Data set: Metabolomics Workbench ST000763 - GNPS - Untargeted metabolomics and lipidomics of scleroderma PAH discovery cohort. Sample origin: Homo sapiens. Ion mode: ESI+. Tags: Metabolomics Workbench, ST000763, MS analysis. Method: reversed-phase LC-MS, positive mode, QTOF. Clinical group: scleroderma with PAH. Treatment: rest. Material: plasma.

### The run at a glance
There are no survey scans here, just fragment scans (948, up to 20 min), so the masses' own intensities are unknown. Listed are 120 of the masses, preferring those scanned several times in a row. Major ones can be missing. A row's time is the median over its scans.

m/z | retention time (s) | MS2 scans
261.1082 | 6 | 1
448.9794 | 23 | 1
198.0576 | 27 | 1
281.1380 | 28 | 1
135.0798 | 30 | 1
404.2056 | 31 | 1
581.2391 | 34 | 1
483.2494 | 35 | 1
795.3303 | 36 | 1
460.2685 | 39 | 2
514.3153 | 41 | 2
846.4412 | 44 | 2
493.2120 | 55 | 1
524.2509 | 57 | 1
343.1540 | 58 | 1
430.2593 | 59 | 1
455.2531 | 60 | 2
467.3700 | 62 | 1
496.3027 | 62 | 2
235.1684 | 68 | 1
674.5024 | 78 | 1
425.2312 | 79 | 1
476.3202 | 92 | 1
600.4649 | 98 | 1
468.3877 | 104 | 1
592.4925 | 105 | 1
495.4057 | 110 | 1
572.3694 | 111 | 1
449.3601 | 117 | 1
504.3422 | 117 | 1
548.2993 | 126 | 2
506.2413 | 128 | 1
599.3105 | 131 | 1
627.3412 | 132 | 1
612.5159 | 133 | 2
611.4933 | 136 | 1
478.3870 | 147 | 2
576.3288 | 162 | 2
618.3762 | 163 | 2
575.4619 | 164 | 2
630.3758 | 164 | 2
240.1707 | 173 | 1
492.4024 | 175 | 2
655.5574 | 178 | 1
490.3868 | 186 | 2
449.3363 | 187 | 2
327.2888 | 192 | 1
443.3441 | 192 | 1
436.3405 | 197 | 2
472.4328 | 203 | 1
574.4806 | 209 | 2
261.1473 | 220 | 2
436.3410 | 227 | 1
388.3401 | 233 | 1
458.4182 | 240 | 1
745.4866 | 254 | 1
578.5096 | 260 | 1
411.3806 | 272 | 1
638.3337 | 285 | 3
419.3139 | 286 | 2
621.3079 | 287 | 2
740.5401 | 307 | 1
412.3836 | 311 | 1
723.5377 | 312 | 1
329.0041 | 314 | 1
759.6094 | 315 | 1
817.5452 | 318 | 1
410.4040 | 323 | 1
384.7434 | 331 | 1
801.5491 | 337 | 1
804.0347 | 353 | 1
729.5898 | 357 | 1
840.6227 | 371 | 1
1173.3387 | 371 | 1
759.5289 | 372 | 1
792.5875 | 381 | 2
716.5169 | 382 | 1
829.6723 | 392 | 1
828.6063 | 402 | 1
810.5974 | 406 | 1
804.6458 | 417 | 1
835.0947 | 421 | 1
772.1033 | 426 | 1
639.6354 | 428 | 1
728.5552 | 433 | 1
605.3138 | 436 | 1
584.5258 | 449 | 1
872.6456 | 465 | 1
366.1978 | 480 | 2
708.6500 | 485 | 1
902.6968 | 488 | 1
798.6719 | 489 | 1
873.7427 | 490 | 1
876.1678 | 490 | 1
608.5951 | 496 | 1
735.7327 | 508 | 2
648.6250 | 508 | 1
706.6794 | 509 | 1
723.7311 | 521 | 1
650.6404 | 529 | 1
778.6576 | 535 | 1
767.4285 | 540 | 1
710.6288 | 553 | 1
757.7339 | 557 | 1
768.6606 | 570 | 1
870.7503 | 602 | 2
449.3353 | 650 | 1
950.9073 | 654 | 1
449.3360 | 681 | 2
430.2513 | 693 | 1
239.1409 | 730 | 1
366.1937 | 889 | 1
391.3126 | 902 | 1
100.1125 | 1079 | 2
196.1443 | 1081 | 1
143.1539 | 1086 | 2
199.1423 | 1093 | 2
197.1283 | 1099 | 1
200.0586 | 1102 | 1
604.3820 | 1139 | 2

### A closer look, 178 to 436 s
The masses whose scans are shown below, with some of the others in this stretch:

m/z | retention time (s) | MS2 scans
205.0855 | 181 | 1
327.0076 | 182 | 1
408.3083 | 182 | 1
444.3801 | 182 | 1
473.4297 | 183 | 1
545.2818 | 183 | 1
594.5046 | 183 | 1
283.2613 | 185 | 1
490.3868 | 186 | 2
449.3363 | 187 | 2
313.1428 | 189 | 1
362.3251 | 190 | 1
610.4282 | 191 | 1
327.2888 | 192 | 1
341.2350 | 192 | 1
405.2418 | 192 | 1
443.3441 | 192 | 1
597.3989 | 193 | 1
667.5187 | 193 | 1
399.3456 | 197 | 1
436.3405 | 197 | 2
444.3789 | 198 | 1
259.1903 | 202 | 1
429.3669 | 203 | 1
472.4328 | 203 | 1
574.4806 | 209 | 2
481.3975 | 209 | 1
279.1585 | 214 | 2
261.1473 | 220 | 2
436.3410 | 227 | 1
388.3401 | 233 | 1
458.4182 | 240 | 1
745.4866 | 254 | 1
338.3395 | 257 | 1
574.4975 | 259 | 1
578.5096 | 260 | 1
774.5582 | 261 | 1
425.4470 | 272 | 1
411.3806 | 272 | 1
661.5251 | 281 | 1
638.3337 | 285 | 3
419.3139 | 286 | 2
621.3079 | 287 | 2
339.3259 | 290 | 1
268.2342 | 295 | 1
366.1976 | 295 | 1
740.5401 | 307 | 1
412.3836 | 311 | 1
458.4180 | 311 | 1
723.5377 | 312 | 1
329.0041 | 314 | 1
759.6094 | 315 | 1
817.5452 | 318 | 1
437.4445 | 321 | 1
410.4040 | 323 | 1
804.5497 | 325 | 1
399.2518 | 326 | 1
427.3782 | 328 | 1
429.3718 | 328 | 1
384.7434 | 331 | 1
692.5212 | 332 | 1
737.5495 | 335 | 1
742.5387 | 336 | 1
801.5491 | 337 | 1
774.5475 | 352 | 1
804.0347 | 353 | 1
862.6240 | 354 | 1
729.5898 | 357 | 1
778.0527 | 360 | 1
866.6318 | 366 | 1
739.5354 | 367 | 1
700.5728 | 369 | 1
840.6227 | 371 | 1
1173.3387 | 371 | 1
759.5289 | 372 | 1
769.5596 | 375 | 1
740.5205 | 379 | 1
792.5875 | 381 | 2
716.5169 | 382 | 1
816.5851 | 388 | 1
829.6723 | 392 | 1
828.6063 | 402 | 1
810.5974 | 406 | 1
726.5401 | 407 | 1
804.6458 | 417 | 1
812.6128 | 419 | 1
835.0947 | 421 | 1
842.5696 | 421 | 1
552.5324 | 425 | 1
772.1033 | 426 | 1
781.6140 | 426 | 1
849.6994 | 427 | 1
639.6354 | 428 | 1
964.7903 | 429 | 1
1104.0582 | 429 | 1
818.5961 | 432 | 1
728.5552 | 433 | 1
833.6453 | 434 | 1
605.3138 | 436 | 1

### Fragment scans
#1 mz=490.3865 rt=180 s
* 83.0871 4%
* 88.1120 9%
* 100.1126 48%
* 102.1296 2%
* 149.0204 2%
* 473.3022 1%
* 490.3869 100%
Assigned ions: 100.1126 C6H14N+, 88.1120 C5H14N+. Likely formula C30H51NO4 ([M+H]+, ion C30H52NO4+). Estimated probability 0.85.

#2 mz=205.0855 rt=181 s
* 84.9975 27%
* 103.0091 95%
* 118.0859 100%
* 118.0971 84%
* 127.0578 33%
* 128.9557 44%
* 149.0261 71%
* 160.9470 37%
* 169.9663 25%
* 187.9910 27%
Fragments with one fitting formula: 118.0971 C4H12N3O+. Formula: undetermined. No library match.

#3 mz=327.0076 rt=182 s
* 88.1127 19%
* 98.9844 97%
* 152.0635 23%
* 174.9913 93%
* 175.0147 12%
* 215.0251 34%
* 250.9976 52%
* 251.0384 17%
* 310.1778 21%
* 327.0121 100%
The ion is C9H19Cl3O4P+. A better scan would help confirm this.

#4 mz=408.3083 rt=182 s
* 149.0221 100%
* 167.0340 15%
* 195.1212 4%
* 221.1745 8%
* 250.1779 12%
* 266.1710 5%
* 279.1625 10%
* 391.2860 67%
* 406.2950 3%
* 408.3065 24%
Fragments: 391.2860 C24H39O4+, 221.1745 C11H25O4+, 167.0340 C8H7O4+. Likely formula C24H38O4 ([M+NH4]+, ion C24H42NO4+).

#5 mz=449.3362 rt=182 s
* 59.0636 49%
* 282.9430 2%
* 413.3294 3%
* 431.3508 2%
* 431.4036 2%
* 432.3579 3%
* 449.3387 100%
The ion is C26H45N2O4+. This ion alone may not settle the call.

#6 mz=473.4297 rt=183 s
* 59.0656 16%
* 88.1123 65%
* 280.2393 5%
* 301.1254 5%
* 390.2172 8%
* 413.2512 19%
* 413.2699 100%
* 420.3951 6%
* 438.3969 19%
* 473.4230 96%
Losses from the precursor: H2O + NH3 to 438.3969. Fragments with one fitting formula: 88.1123 C5H14N+. Formula: undetermined. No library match.

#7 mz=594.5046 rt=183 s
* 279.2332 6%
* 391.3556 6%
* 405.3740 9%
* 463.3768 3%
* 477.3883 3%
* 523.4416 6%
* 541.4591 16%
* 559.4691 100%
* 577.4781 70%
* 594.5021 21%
Losses from the precursor: NH3 to 577.4781, H2O + NH3 to 559.4691. Assigned ions: 559.4691 C36H63O4+, 541.4591 C36H61O3+, 405.3740 C27H49O2+, 391.3556 C26H47O2+. Likely formula C36H64O5 ([M+NH4]+, ion C36H68NO5+). Estimated probability 0.87.

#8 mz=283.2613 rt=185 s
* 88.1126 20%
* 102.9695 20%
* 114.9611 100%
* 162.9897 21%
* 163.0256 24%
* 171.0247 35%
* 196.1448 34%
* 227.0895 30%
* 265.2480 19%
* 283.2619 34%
Best ion formula, uncertain: C18H35O2+.

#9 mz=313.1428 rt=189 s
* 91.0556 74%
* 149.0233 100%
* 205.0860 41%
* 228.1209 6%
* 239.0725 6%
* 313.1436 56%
[M+H]+ of C19H20O4; probably Benzyl butyl phthalate, CCCCOC(=O)c1ccccc1C(=O)OCc1ccccc1 or a near isomer. Estimated probability 0.80. Likely class: Benzene and substituted derivatives. A better scan would help confirm this.

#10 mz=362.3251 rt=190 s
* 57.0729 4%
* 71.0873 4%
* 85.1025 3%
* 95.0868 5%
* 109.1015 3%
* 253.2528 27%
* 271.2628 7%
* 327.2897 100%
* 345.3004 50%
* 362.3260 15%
Losses from the precursor: NH3 to 345.3004, H2O + NH3 to 327.2897. Peaks explained: 345.3004 C20H41O4+, 327.2897 C20H39O3+, 271.2628 C17H35O2+, 253.2528 C17H33O+. Likely the lipid MG 17:0 (C20H40O4, [M+NH4]+). Estimated probability 0.83.

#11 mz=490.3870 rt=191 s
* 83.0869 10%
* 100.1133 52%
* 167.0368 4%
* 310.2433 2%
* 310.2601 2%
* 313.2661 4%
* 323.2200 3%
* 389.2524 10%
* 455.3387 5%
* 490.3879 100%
Likely formula C30H51NO4 ([M+H]+, ion C30H52NO4+). A better scan would help confirm this. Estimated probability 0.83.

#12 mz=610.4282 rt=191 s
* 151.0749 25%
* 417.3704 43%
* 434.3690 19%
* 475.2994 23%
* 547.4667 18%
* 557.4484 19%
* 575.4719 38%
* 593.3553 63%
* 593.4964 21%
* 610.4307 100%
Fragment formulas: 417.3704 C28H49O2+, 151.0749 C9H11O2+. Likely formula C34H56O8 ([M+NH4]+, ion C34H60NO8+).

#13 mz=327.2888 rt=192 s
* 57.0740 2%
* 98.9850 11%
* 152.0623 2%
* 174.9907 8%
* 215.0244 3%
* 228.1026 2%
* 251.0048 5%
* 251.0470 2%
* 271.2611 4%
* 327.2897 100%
Best ion formula, uncertain: C20H39O3+. This ion alone may not settle the call.

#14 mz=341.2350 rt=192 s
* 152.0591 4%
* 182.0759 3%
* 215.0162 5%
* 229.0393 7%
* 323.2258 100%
Reads as calcium adduct ion (CaC18H37O3+). Estimated probability 0.53.

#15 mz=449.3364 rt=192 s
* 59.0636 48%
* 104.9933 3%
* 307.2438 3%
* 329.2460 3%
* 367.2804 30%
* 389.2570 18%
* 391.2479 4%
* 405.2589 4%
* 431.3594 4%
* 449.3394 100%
Best ion formula, uncertain: C26H45N2O4+. This ion alone may not settle the call.

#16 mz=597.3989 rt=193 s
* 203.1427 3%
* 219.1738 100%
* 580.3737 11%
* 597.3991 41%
Losses from the precursor: NH3 to 580.3737. Formula candidates: C34H53N4O5+ 0.39. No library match.

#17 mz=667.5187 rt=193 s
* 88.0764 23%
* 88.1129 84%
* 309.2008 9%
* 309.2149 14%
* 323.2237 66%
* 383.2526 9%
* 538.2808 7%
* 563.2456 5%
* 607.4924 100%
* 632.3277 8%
Fragments with one fitting formula: 88.1129 C5H14N+, 88.0764 C4H10NO+. Formula: undetermined. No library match.

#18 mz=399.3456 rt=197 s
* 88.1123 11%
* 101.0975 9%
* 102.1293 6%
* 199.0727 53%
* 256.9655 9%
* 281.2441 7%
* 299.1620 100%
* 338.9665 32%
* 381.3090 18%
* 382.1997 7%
Best ion formula, uncertain: C24H47O4+. This ion alone may not settle the call.

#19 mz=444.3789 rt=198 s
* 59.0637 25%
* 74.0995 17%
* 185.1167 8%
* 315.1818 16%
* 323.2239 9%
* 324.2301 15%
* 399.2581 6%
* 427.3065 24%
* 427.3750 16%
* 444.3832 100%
Formula: undetermined. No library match.

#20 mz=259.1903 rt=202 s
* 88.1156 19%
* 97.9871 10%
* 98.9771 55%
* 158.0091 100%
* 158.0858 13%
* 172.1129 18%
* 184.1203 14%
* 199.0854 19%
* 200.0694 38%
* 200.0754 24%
Formula: undetermined. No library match.

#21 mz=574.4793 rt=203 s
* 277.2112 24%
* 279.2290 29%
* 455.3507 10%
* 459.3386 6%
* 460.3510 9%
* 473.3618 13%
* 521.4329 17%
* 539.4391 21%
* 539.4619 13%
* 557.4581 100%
Losses from the precursor: NH3 to 557.4581. Best ion formula, uncertain: C36H64NO4+. A better scan would help confirm this. Estimated probability 0.76.

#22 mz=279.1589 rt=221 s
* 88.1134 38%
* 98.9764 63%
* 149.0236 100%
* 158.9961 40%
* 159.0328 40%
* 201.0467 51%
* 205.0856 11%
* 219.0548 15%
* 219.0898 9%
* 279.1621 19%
Reads as calcium adduct ion (CaC10H27N2O4+). Estimated probability 0.73.

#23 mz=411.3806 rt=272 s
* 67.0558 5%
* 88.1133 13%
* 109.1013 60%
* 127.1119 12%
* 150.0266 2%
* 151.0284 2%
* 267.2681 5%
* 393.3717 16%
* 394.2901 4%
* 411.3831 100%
Assigned product ions: 393.3717 C26H49O2+, 267.2681 C18H35O+, 127.1119 C8H15O+, 109.1013 C8H13+. The ion is C26H51O3+. Estimated probability 1.00.

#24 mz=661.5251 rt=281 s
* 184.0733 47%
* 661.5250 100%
Likely formula C36H73N2O6P ([M+H]+, ion C36H74N2O6P+). Estimated probability 0.99. Likely class: Sphingolipids.

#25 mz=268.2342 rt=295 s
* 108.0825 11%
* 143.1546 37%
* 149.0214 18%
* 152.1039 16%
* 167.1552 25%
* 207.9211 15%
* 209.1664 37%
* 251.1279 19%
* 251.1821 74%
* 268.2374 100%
Formula: undetermined. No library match.

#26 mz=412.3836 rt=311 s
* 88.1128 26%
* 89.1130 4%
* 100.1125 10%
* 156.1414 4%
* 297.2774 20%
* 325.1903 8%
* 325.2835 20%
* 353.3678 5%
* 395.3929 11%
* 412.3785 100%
Fragments with one fitting formula: 100.1125 C6H14N+, 88.1128 C5H14N+. Formula: undetermined. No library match.

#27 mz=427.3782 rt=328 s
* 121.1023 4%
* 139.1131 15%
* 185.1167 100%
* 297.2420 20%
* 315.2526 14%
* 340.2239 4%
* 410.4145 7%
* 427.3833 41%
Assigned product ions: 315.2526 C18H35O4+, 297.2420 C18H33O3+, 185.1167 C10H17O3+. Likely formula C26H50O4 ([M+H]+, ion C26H51O4+). Estimated probability 0.97.

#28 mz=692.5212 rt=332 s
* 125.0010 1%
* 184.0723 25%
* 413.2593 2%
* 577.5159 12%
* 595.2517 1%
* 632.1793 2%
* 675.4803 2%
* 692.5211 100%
Lipid: PC 29:0 (C37H74NO8P, [M+H]+). Only the total of carbons and double bonds is known.

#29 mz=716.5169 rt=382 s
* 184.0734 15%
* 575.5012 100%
Fragments: 575.5012 C37H67O4+, 184.0734 C5H15NO4P+. The ion is C39H75NO8P+. Estimated probability 0.99.

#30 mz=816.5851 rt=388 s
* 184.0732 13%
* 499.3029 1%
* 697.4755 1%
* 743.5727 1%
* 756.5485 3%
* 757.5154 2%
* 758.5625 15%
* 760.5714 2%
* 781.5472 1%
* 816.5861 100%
Assigned ions: 757.5154 C45H74O7P+, 743.5727 C46H80O5P+, 184.0732 C5H15NO4P+. Likely formula C48H82NO7P ([M+H]+, ion C48H83NO7P+). Estimated probability 0.93.

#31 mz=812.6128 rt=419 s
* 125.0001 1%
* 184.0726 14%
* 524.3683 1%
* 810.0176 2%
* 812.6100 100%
Assigned ions: 524.3683 C26H55NO7P+, 184.0726 C5H15NO4P+, 125.0001 C2H6O4P+. Likely formula C46H86NO8P ([M+H]+, ion C46H87NO8P+). Estimated probability 0.95.

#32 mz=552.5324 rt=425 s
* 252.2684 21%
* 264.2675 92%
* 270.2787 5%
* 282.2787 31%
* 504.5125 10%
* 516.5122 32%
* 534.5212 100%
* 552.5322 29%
Fragments: 534.5212 C35H68NO2+, 516.5122 C35H66NO+, 282.2787 C18H36NO+, 264.2675 C18H34N+. Fragments are those of a ceramide. Mass fits Cer 18:1;O2/17:0, C35H69NO3, as [M+H]+. Double-bond positions are not determined.

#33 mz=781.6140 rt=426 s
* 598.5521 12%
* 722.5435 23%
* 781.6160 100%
Losses from the precursor: C3H9N to 722.5435. Likely formula C43H87N2O6P ([M+Na]+, ion C43H87N2NaO6P+). Estimated probability 0.90. Likely class: Sphingolipids.

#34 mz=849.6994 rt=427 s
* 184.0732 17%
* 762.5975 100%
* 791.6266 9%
Peaks explained: 762.5975 C42H85NO8P+, 184.0732 C5H15NO4P+. The ion is C47H98N2O8P+. Estimated probability 0.96.

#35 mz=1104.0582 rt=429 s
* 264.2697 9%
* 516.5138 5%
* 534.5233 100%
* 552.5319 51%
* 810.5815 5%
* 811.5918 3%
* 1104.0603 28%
Appears at about the same time as scan 32, and together they fit one molecule, C35H69NO3, as [M+H]+ there and [2M+H]+ here. So this ion is probably C70H139N2O6+.

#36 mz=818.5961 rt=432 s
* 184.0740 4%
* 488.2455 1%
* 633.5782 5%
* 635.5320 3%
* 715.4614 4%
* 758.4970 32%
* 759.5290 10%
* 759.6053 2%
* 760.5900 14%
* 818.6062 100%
Losses from the precursor: C3H9N to 759.5290. Best ion formula, uncertain: C48H85NO7P+. A better scan would help confirm this.

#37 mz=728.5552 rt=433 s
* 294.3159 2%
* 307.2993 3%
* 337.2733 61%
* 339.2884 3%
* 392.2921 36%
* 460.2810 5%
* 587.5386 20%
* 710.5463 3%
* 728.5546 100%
Losses from the precursor: C2H8NO4P to 587.5386. Peaks explained: 587.5386 C39H71O3+, 337.2733 C21H37O3+. Tentatively the lipid PE O-36:3 (C41H78NO7P, [M+H]+). Estimated probability 0.52.

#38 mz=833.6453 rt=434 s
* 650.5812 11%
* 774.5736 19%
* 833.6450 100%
Losses from the precursor: C3H9N to 774.5736. Lipid SM 42:3;O2 (C47H91N2O6P, [M+Na]+); chains and positions are not fixed. Estimated probability 0.97.

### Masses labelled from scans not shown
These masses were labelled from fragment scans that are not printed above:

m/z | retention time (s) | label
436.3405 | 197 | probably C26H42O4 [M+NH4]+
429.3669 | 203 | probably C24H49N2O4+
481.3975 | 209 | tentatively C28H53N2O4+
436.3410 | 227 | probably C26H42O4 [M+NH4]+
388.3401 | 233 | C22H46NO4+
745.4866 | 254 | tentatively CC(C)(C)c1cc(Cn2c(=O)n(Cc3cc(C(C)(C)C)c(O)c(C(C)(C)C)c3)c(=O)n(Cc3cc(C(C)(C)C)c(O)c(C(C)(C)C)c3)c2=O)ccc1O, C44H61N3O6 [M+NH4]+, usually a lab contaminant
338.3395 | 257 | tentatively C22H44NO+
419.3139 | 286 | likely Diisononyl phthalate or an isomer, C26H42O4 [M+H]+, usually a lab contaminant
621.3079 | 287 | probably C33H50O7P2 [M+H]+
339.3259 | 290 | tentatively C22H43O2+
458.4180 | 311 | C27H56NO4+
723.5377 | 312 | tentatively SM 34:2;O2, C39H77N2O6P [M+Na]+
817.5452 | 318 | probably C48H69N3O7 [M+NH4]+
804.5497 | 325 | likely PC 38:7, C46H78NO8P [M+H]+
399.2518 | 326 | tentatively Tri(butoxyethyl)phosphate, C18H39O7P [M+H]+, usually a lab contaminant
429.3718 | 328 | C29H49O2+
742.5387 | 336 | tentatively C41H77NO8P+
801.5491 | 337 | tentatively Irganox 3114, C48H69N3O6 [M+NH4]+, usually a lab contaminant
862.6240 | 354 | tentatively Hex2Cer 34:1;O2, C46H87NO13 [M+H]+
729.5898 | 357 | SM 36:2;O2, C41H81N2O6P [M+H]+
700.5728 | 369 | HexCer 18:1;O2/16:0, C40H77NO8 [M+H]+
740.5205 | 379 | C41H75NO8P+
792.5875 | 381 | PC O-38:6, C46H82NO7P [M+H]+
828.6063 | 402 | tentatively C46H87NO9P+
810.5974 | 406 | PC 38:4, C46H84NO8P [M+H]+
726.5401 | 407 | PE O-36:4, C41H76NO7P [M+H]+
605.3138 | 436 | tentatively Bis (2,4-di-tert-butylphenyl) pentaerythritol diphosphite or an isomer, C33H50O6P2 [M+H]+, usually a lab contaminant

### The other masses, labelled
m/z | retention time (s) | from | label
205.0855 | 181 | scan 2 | no label
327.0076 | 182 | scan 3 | probably C9H19Cl3O4P+
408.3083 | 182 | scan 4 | probably C24H38O4 [M+NH4]+
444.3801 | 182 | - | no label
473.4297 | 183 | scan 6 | no label
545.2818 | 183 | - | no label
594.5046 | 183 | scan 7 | probably C36H64O5 [M+NH4]+
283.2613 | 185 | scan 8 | tentatively C18H35O2+
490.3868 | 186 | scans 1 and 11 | probably C30H51NO4 [M+H]+
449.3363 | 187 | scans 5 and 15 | probably C26H45N2O4+
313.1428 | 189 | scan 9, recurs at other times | likely Benzyl butyl phthalate or an isomer, C19H20O4 [M+H]+, usually a lab contaminant (perhaps background, or a peak's tail)
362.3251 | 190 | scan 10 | likely MG 17:0, C20H40O4 [M+NH4]+
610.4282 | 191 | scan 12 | probably C34H56O8 [M+NH4]+
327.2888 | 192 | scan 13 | tentatively C20H39O3+
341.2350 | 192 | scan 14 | probably a calcium adduct ion
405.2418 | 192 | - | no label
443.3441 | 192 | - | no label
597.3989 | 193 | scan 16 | no label
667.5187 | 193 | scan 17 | no label
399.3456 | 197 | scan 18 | tentatively C24H47O4+
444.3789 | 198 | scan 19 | no label
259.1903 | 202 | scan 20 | no label
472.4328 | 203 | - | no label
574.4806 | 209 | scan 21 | tentatively C36H64NO4+
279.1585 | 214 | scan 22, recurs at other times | probably a calcium adduct ion (perhaps background, or a peak's tail)
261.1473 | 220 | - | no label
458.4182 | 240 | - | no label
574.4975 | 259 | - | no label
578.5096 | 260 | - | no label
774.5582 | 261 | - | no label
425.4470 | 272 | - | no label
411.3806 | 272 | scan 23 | C26H51O3+
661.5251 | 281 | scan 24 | probably C36H73N2O6P [M+H]+
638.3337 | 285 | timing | probably [M+NH4]+ of the molecule that gives 621.3079 (C33H50O7P2)
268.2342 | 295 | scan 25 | no label
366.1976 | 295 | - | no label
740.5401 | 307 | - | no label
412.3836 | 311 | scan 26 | no label
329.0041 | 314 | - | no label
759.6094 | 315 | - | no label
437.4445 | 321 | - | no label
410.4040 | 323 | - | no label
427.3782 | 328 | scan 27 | probably C26H50O4 [M+H]+
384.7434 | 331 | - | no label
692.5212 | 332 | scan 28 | PC 29:0, C37H74NO8P [M+H]+
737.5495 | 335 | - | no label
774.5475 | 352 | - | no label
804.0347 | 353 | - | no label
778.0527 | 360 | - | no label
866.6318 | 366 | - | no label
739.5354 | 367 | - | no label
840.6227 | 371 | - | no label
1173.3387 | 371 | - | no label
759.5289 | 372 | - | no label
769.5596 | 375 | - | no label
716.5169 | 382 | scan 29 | C39H75NO8P+
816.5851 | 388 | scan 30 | probably C48H82NO7P [M+H]+
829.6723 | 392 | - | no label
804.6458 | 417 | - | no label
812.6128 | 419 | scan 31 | probably C46H86NO8P [M+H]+
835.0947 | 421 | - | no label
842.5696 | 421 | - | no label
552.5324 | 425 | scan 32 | Cer 18:1;O2/17:0, C35H69NO3 [M+H]+
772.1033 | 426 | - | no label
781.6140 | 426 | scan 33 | probably C43H87N2O6P [M+Na]+
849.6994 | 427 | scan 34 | C47H98N2O8P+
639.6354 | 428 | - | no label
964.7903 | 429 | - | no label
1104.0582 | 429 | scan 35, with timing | probably [2M+H]+ of the molecule that gives 552.5324 (Cer 18:1;O2/17:0)
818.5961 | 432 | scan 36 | tentatively C48H85NO7P+
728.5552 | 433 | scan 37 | tentatively PE O-36:3, C41H78NO7P [M+H]+
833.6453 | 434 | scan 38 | SM 42:3;O2, C47H91N2O6P [M+Na]+

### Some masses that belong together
- At 287 s, 2 masses probably come from one molecule, C33H50O7P2: 621.3079 [M+H]+ and 638.3337 [M+NH4]+.
- At 425 s, 2 masses probably come from one molecule, Cer 18:1;O2/17:0 (C35H69NO3): 552.5324 [M+H]+ and 1104.0582 [2M+H]+.